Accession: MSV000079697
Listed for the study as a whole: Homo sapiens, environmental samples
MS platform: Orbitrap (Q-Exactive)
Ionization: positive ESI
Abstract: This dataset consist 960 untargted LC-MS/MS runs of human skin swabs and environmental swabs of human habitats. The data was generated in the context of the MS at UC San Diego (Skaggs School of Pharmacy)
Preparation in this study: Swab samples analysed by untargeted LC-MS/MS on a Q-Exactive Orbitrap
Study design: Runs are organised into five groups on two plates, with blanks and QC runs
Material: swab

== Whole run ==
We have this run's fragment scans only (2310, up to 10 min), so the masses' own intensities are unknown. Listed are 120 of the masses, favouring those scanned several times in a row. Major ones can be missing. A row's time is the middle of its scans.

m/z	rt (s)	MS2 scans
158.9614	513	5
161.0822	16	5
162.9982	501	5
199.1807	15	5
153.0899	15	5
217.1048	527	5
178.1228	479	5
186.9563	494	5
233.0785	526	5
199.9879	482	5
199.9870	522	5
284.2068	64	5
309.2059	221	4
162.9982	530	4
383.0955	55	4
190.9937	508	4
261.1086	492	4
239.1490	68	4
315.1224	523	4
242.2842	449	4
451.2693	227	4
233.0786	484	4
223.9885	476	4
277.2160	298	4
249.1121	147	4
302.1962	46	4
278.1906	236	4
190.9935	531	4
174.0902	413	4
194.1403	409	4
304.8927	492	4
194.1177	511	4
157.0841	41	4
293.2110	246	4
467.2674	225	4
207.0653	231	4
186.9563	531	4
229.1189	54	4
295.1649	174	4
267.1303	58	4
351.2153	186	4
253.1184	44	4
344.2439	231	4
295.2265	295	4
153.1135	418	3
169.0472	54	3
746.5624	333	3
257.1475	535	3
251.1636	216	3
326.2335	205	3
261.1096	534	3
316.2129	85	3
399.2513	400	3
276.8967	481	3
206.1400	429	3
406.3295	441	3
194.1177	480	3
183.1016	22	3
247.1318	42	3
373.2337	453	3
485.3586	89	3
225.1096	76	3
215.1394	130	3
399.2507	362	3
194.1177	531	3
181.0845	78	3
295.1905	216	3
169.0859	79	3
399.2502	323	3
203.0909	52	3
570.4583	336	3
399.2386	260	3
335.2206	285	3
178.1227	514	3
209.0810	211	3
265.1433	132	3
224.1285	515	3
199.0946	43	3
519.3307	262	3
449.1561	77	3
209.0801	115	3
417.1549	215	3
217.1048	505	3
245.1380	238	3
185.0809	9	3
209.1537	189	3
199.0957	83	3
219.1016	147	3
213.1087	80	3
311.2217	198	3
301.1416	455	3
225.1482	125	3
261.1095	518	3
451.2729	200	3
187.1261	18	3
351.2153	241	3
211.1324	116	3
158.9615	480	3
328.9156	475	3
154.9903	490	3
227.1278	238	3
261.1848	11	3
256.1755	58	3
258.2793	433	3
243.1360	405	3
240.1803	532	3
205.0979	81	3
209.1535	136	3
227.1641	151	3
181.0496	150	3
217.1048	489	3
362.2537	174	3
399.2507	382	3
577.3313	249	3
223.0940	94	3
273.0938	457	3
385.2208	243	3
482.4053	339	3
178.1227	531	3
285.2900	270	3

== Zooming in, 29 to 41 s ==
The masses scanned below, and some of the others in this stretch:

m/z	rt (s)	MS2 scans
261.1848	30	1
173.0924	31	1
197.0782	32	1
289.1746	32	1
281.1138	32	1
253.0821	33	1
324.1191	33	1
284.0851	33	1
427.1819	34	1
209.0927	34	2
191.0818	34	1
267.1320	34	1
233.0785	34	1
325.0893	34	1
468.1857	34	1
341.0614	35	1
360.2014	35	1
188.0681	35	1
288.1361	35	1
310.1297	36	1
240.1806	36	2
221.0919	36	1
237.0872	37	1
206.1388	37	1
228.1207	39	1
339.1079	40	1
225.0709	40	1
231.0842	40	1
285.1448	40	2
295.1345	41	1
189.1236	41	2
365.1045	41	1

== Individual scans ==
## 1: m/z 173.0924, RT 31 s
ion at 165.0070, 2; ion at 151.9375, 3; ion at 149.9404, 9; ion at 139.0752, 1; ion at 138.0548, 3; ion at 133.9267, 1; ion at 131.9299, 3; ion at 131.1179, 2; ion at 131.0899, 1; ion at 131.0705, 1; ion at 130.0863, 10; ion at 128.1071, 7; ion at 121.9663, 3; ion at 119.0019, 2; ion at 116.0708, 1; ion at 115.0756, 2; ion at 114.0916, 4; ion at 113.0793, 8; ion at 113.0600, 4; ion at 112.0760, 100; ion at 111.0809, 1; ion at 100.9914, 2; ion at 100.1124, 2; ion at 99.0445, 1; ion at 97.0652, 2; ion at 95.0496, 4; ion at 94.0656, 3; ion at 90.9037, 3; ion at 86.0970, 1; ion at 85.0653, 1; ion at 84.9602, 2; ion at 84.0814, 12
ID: Likely formula C7H12N2O3 ([M+H]+, ion C7H13N2O3+). Confidence 0.87.
Peaks: 84.0814 = C5H10N+ | 95.0496 = C6H7O+ | 112.0760 = C6H10NO+ | 113.0600 = C6H9O2+ | 130.0863 = C6H12NO2+

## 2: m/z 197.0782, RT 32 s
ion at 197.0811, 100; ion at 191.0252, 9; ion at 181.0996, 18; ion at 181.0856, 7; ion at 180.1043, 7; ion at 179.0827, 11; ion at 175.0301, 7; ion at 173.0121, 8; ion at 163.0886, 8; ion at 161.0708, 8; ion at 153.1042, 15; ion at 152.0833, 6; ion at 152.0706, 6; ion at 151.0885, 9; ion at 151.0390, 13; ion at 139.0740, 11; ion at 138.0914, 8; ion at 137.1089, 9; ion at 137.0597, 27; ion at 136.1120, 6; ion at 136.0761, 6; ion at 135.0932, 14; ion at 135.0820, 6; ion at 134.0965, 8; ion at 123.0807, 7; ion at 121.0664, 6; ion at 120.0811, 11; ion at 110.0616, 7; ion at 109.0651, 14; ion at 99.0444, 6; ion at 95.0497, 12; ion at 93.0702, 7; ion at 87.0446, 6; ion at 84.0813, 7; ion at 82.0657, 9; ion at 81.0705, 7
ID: By mass alone: 120.0811 C8H10N+, 99.0444 C5H7O2+, 87.0446 C4H7O2+, 81.0705 C6H9+. Possible markers: 120.0811 (phenylalanine immonium). No confident formula. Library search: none.

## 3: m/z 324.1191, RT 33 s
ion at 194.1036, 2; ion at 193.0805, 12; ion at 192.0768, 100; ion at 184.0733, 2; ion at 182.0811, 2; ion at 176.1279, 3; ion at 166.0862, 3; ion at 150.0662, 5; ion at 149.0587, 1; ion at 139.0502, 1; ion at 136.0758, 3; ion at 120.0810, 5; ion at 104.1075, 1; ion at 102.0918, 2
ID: Losses from the precursor: C5H8O4 to 192.0768. Formula candidates: C14H18N3O6+ 0.80. The first would be C14H17N3O6 as [M+H]+. Under C14H18N3O6+: assigned product ions: 192.0768 C9H10N3O2+, 150.0662 C7H8N3O+, 120.0810 C8H10N+. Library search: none.

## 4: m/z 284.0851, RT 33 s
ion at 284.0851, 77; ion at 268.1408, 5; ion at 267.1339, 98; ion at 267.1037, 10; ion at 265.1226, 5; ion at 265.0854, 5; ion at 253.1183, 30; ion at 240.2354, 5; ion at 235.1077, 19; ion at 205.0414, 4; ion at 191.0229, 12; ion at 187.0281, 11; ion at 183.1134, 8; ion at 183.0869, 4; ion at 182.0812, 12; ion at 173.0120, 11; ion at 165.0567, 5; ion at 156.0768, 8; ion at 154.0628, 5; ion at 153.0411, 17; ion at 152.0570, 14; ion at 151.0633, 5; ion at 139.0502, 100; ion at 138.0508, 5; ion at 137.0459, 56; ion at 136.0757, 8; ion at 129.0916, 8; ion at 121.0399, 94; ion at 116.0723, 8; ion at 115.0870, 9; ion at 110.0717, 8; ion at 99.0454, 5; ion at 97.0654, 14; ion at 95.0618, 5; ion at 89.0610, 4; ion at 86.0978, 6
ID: Likely formula C9H15N3O6 ([M+Na]+, ion C9H15N3NaO6+). Another ion of the same compound would help confirm this. Confidence 0.72.
Peaks: 97.0654 = C6H9O+ | 110.0717 = C5H8N3+ | 115.0870 = C5H11N2O+ | 121.0399 = C6H5N2O+ | 129.0916 = C7H13O2+ | 136.0757 = C8H10NO+ | 139.0502 = C6H7N2O2+ | 156.0768 = C6H10N3O2+ | 284.0851 = C9H15N3NaO6+ precursor

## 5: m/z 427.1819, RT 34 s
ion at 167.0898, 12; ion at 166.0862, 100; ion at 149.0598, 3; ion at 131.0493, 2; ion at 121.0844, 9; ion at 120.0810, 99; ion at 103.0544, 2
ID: By mass alone: 120.0810 C8H10N+. Possible markers: 120.0810 (phenylalanine immonium). Formula candidates: C18H27N4O8+ 0.21. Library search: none.

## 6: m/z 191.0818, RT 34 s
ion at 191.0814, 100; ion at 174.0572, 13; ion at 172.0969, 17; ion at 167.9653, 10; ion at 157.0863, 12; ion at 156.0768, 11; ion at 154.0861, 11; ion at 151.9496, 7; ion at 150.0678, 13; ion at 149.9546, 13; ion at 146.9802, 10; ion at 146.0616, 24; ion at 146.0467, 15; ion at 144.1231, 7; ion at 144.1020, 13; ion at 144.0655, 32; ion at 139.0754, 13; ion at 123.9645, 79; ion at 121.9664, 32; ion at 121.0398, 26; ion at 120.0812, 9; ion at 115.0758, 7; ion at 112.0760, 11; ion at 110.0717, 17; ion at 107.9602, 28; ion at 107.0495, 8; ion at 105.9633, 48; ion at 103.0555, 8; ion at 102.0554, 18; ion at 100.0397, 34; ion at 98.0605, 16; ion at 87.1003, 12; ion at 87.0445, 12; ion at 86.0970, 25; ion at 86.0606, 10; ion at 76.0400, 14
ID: Losses from the precursor: CH3NO to 146.0616. By mass alone: 146.0467 C6H4N5+, 120.0812 C8H10N+, 115.0758 C6H11O2+, 112.0760 C6H10NO+, 110.0717 C5H8N3+, 107.0495 C7H7O+, 98.0605 C5H8NO+, 87.0445 C4H7O2+. Possible markers: 110.0717 (histidine immonium). No confident formula. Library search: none.

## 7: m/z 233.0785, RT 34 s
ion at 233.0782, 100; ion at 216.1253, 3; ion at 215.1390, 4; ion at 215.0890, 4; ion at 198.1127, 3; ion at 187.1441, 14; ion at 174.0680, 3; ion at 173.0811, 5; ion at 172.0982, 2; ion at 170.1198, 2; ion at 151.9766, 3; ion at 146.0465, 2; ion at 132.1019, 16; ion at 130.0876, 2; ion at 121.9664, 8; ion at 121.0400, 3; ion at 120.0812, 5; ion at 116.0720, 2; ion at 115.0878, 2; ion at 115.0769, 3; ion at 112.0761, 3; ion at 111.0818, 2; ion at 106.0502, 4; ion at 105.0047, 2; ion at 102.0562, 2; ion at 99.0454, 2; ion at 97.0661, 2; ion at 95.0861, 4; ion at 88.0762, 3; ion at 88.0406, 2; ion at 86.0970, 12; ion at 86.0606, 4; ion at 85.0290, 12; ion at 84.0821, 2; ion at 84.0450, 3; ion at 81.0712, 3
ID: By mass alone: 146.0465 C6H4N5+, 112.0761 C6H10NO+, 106.0502 C3H8NO3+, 95.0861 C7H11+, 88.0762 C4H10NO+, 86.0970 C5H12N+, 86.0606 C4H8NO+, 85.0290 C4H5O2+, 84.0450 C4H6NO+. Possible markers: 86.0970 (leucine or isoleucine immonium), 84.0450 (glutamate or glutamine fragment). No confident formula. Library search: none.

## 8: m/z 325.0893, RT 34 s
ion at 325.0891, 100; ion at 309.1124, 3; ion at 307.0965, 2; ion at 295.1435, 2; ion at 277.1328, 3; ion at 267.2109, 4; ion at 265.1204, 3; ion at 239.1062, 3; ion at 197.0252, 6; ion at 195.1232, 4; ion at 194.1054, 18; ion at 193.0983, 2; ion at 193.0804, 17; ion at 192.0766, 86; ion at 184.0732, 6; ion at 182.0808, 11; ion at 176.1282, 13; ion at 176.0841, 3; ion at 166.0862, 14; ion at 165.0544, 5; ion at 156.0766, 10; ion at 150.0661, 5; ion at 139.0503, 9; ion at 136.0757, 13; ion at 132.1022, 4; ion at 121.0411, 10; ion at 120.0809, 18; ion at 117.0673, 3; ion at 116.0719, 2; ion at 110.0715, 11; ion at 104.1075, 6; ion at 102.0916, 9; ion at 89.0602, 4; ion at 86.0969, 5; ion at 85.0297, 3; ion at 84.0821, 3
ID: By mass alone: 156.0766 C6H10N3O2+, 139.0503 C6H7N2O2+, 136.0757 C8H10NO+, 120.0809 C8H10N+, 110.0715 C5H8N3+, 104.1075 C5H14NO+, 102.0916 C5H12NO+, 89.0602 C4H9O2+, 86.0969 C5H12N+. Possible markers: 136.0757 (tyrosine immonium), 120.0809 (phenylalanine immonium). Formula candidates: C11H13N6O6+ 0.08. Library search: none.

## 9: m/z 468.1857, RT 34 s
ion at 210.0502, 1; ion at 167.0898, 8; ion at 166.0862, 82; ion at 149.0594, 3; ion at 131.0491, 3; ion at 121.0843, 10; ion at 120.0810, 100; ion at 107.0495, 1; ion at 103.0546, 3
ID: By mass alone: 120.0810 C8H10N+. Possible markers: 120.0810 (phenylalanine immonium). No confident formula. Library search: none.

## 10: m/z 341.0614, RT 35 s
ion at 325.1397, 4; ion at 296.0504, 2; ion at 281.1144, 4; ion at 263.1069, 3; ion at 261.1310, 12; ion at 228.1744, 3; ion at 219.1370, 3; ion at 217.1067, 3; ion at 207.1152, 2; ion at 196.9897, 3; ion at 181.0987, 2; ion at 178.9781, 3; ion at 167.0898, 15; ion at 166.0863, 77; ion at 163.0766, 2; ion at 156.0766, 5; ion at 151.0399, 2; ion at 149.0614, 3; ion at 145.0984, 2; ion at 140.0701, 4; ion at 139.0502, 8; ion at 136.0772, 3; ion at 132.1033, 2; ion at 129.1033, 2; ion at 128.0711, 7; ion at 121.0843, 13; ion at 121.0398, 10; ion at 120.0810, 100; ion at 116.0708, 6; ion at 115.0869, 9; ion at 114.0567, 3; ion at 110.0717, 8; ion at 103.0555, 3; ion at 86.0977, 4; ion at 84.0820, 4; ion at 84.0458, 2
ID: By mass alone: 139.0502 C6H7N2O2+, 128.0711 C6H10NO2+, 120.0810 C8H10N+, 116.0708 C5H10NO2+, 115.0869 C5H11N2O+, 110.0717 C5H8N3+. Possible markers: 120.0810 (phenylalanine immonium). No confident formula. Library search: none.

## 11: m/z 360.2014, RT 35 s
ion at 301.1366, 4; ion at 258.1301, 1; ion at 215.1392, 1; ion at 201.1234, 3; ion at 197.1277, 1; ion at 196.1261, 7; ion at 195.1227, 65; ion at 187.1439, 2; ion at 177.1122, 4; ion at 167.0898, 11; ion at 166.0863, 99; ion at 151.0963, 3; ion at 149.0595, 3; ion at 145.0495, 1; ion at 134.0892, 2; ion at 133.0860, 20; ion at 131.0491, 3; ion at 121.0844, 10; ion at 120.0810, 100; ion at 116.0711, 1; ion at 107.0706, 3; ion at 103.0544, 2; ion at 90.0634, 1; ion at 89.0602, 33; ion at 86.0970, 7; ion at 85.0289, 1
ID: Ion formula probably C17H30NO7+. A better scan would help confirm this. Confidence 0.81.
Peaks: 89.0602 = C4H9O2+ | 133.0860 = C6H13O3+ | 166.0863 = C9H12NO2+ | 195.1227 = C8H19O5+

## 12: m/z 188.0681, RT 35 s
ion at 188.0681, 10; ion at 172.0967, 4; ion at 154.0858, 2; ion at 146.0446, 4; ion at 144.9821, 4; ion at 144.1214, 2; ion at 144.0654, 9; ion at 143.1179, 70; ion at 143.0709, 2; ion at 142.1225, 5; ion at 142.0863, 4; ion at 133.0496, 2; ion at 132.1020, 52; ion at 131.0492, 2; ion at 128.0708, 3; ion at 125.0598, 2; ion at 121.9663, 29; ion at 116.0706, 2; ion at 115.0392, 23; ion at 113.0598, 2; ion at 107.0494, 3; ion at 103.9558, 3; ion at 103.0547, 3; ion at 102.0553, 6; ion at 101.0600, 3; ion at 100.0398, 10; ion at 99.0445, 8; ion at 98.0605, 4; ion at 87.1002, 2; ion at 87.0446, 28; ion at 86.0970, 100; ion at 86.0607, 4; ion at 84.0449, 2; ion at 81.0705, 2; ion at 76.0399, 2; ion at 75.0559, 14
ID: Composition C9H11NNaO2+; not identified further. Another ion of the same compound would help confirm this. Much of the strong signal is not assigned to this ion.

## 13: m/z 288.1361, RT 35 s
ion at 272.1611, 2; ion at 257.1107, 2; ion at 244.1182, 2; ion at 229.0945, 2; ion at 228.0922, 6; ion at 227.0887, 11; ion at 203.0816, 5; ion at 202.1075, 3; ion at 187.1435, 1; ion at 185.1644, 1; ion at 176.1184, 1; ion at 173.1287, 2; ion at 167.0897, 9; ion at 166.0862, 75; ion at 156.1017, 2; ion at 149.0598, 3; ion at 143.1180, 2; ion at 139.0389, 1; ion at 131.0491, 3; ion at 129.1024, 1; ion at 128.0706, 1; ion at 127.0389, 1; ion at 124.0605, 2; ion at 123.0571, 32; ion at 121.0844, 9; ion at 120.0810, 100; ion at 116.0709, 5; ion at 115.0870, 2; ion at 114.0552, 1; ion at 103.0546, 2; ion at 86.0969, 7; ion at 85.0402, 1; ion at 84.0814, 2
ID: By mass alone: 120.0810 C8H10N+, 116.0709 C5H10NO2+, 86.0969 C5H12N+. Possible markers: 120.0810 (phenylalanine immonium). No confident formula. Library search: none.

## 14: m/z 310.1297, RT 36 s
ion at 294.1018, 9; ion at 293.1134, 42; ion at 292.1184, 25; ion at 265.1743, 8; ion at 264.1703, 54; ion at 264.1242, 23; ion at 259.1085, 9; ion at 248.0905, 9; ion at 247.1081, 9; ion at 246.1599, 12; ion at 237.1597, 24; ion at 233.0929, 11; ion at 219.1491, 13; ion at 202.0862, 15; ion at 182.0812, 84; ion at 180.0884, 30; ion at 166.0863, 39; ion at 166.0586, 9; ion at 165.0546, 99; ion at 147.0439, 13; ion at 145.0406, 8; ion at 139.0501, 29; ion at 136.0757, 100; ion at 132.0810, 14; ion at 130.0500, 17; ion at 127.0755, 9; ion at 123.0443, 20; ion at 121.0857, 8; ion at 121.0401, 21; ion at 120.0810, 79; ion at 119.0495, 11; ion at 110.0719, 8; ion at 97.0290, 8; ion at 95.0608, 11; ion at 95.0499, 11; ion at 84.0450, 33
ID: Likely formula C15H19NO6 ([M+H]+, ion C15H20NO6+). Confidence 0.82.
Chance of each structure for C15H19NO6 [M+H]+: 6% O=C(O)CCCCC(=O)NC(Cc1ccc(O)cc1)C(=O)O (in silico) | 4% CC(CC(=O)O)CC(=O)NC(Cc1ccc(O)cc1)C(=O)O (in silico) | 90% none of these
Peaks: 84.0450 = C4H6NO+ | 95.0499 = C6H7O+ | 97.0290 = C5H5O2+ | 119.0495 = C8H7O+ | 120.0810 = C8H10N+ | 123.0443 = C7H7O2+ | 127.0755 = C7H11O2+ | 130.0500 = C5H8NO3+ | 132.0810 = C9H10N+ | 136.0757 = C8H10NO+ | 147.0439 = C9H7O2+ | 165.0546 = C9H9O3+ | 166.0863 = C9H12NO2+ | 182.0812 = C9H12NO3+ | 202.0862 = C12H12NO2+ | 264.1242 = C14H18NO4+ | 292.1184 = C15H18NO5+

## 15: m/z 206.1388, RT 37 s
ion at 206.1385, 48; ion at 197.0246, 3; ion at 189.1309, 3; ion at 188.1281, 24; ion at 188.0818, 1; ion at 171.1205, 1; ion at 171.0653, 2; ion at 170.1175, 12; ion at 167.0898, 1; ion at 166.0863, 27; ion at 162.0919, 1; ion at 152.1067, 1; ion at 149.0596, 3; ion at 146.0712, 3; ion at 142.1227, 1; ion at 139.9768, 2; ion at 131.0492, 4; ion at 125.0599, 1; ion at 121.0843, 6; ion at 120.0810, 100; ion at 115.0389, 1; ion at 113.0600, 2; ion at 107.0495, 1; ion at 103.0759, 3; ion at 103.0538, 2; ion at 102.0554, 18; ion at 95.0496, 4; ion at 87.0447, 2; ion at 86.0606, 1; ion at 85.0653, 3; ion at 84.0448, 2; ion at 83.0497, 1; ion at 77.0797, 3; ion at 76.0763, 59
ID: [M+H]+ of C9H19NO4, probably Dexpanthenol, CC(C)(CO)C(O)C(=O)NCCCO. Confidence 0.74.
Chance of each structure for C9H19NO4 [M+H]+: 74% Dexpanthenol, CC(C)(CO)C(O)C(=O)NCCCO | 26% none of these
Peaks: 76.0763 = C3H10NO+ | 102.0554 = C4H8NO2+ from *C(=O)NCCCO | 120.0810 = C8H10N+ | 170.1175 = C9H16NO2+ | 188.1281 = C9H18NO3+ | 206.1385 = C9H20NO4+ precursor

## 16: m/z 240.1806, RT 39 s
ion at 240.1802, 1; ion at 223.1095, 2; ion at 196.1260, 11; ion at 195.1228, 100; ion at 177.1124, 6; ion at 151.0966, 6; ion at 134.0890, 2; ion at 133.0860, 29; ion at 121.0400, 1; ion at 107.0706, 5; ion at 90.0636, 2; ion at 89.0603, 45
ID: [M+NH4]+ of C10H22O5, probably 3,6,9,12-Tetraoxatetradecan-1-ol, CCOCCOCCOCCOCCO. Confidence 0.73.
Chance of each structure for C10H22O5 [M+NH4]+: 73% 3,6,9,12-Tetraoxatetradecan-1-ol, CCOCCOCCOCCOCCO | 27% none of these
Peaks: 89.0603 = C4H9O2+ | 107.0706 = C4H11O3+ from *OCCOCCO | 151.0966 = C6H15O4+ from *OCCOCCOCCO | 177.1124 = C8H17O4+ | 195.1228 = C8H19O5+ | 240.1802 = C10H26NO5+ precursor

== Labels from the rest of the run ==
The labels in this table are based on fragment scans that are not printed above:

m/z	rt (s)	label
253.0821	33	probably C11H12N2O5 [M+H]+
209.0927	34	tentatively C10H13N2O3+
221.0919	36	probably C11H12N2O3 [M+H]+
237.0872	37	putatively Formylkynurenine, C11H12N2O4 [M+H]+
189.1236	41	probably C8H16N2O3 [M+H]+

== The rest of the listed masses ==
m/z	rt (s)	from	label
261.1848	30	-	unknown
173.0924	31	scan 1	probably C7H12N2O3 [M+H]+
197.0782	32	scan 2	unknown
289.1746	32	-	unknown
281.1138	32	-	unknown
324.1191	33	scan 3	unknown
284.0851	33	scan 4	probably C9H15N3O6 [M+Na]+
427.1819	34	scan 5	unknown
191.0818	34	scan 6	unknown
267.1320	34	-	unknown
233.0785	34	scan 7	unknown
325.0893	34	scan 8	unknown
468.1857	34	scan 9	unknown
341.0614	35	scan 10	unknown
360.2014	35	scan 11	tentatively C17H30NO7+
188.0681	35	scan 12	probably C9H11NNaO2+ (the spectrum may be mixed)
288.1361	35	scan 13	unknown
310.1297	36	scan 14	probably C15H19NO6 [M+H]+
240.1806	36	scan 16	likely 3,6,9,12-Tetraoxatetradecan-1-ol, C10H22O5 [M+NH4]+, usually a lab contaminant
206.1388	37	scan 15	likely Dexpanthenol, C9H19NO4 [M+H]+
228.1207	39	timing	probably [M+Na]+ of the molecule that gives 206.1388 (likely Dexpanthenol)
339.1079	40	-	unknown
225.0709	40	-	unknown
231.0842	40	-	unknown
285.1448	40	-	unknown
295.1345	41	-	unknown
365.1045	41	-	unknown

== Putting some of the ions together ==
- At 37 s, 2 masses probably come from one molecule, likely Dexpanthenol (C9H19NO4): 206.1388 [M+H]+ and 228.1207 [M+Na]+.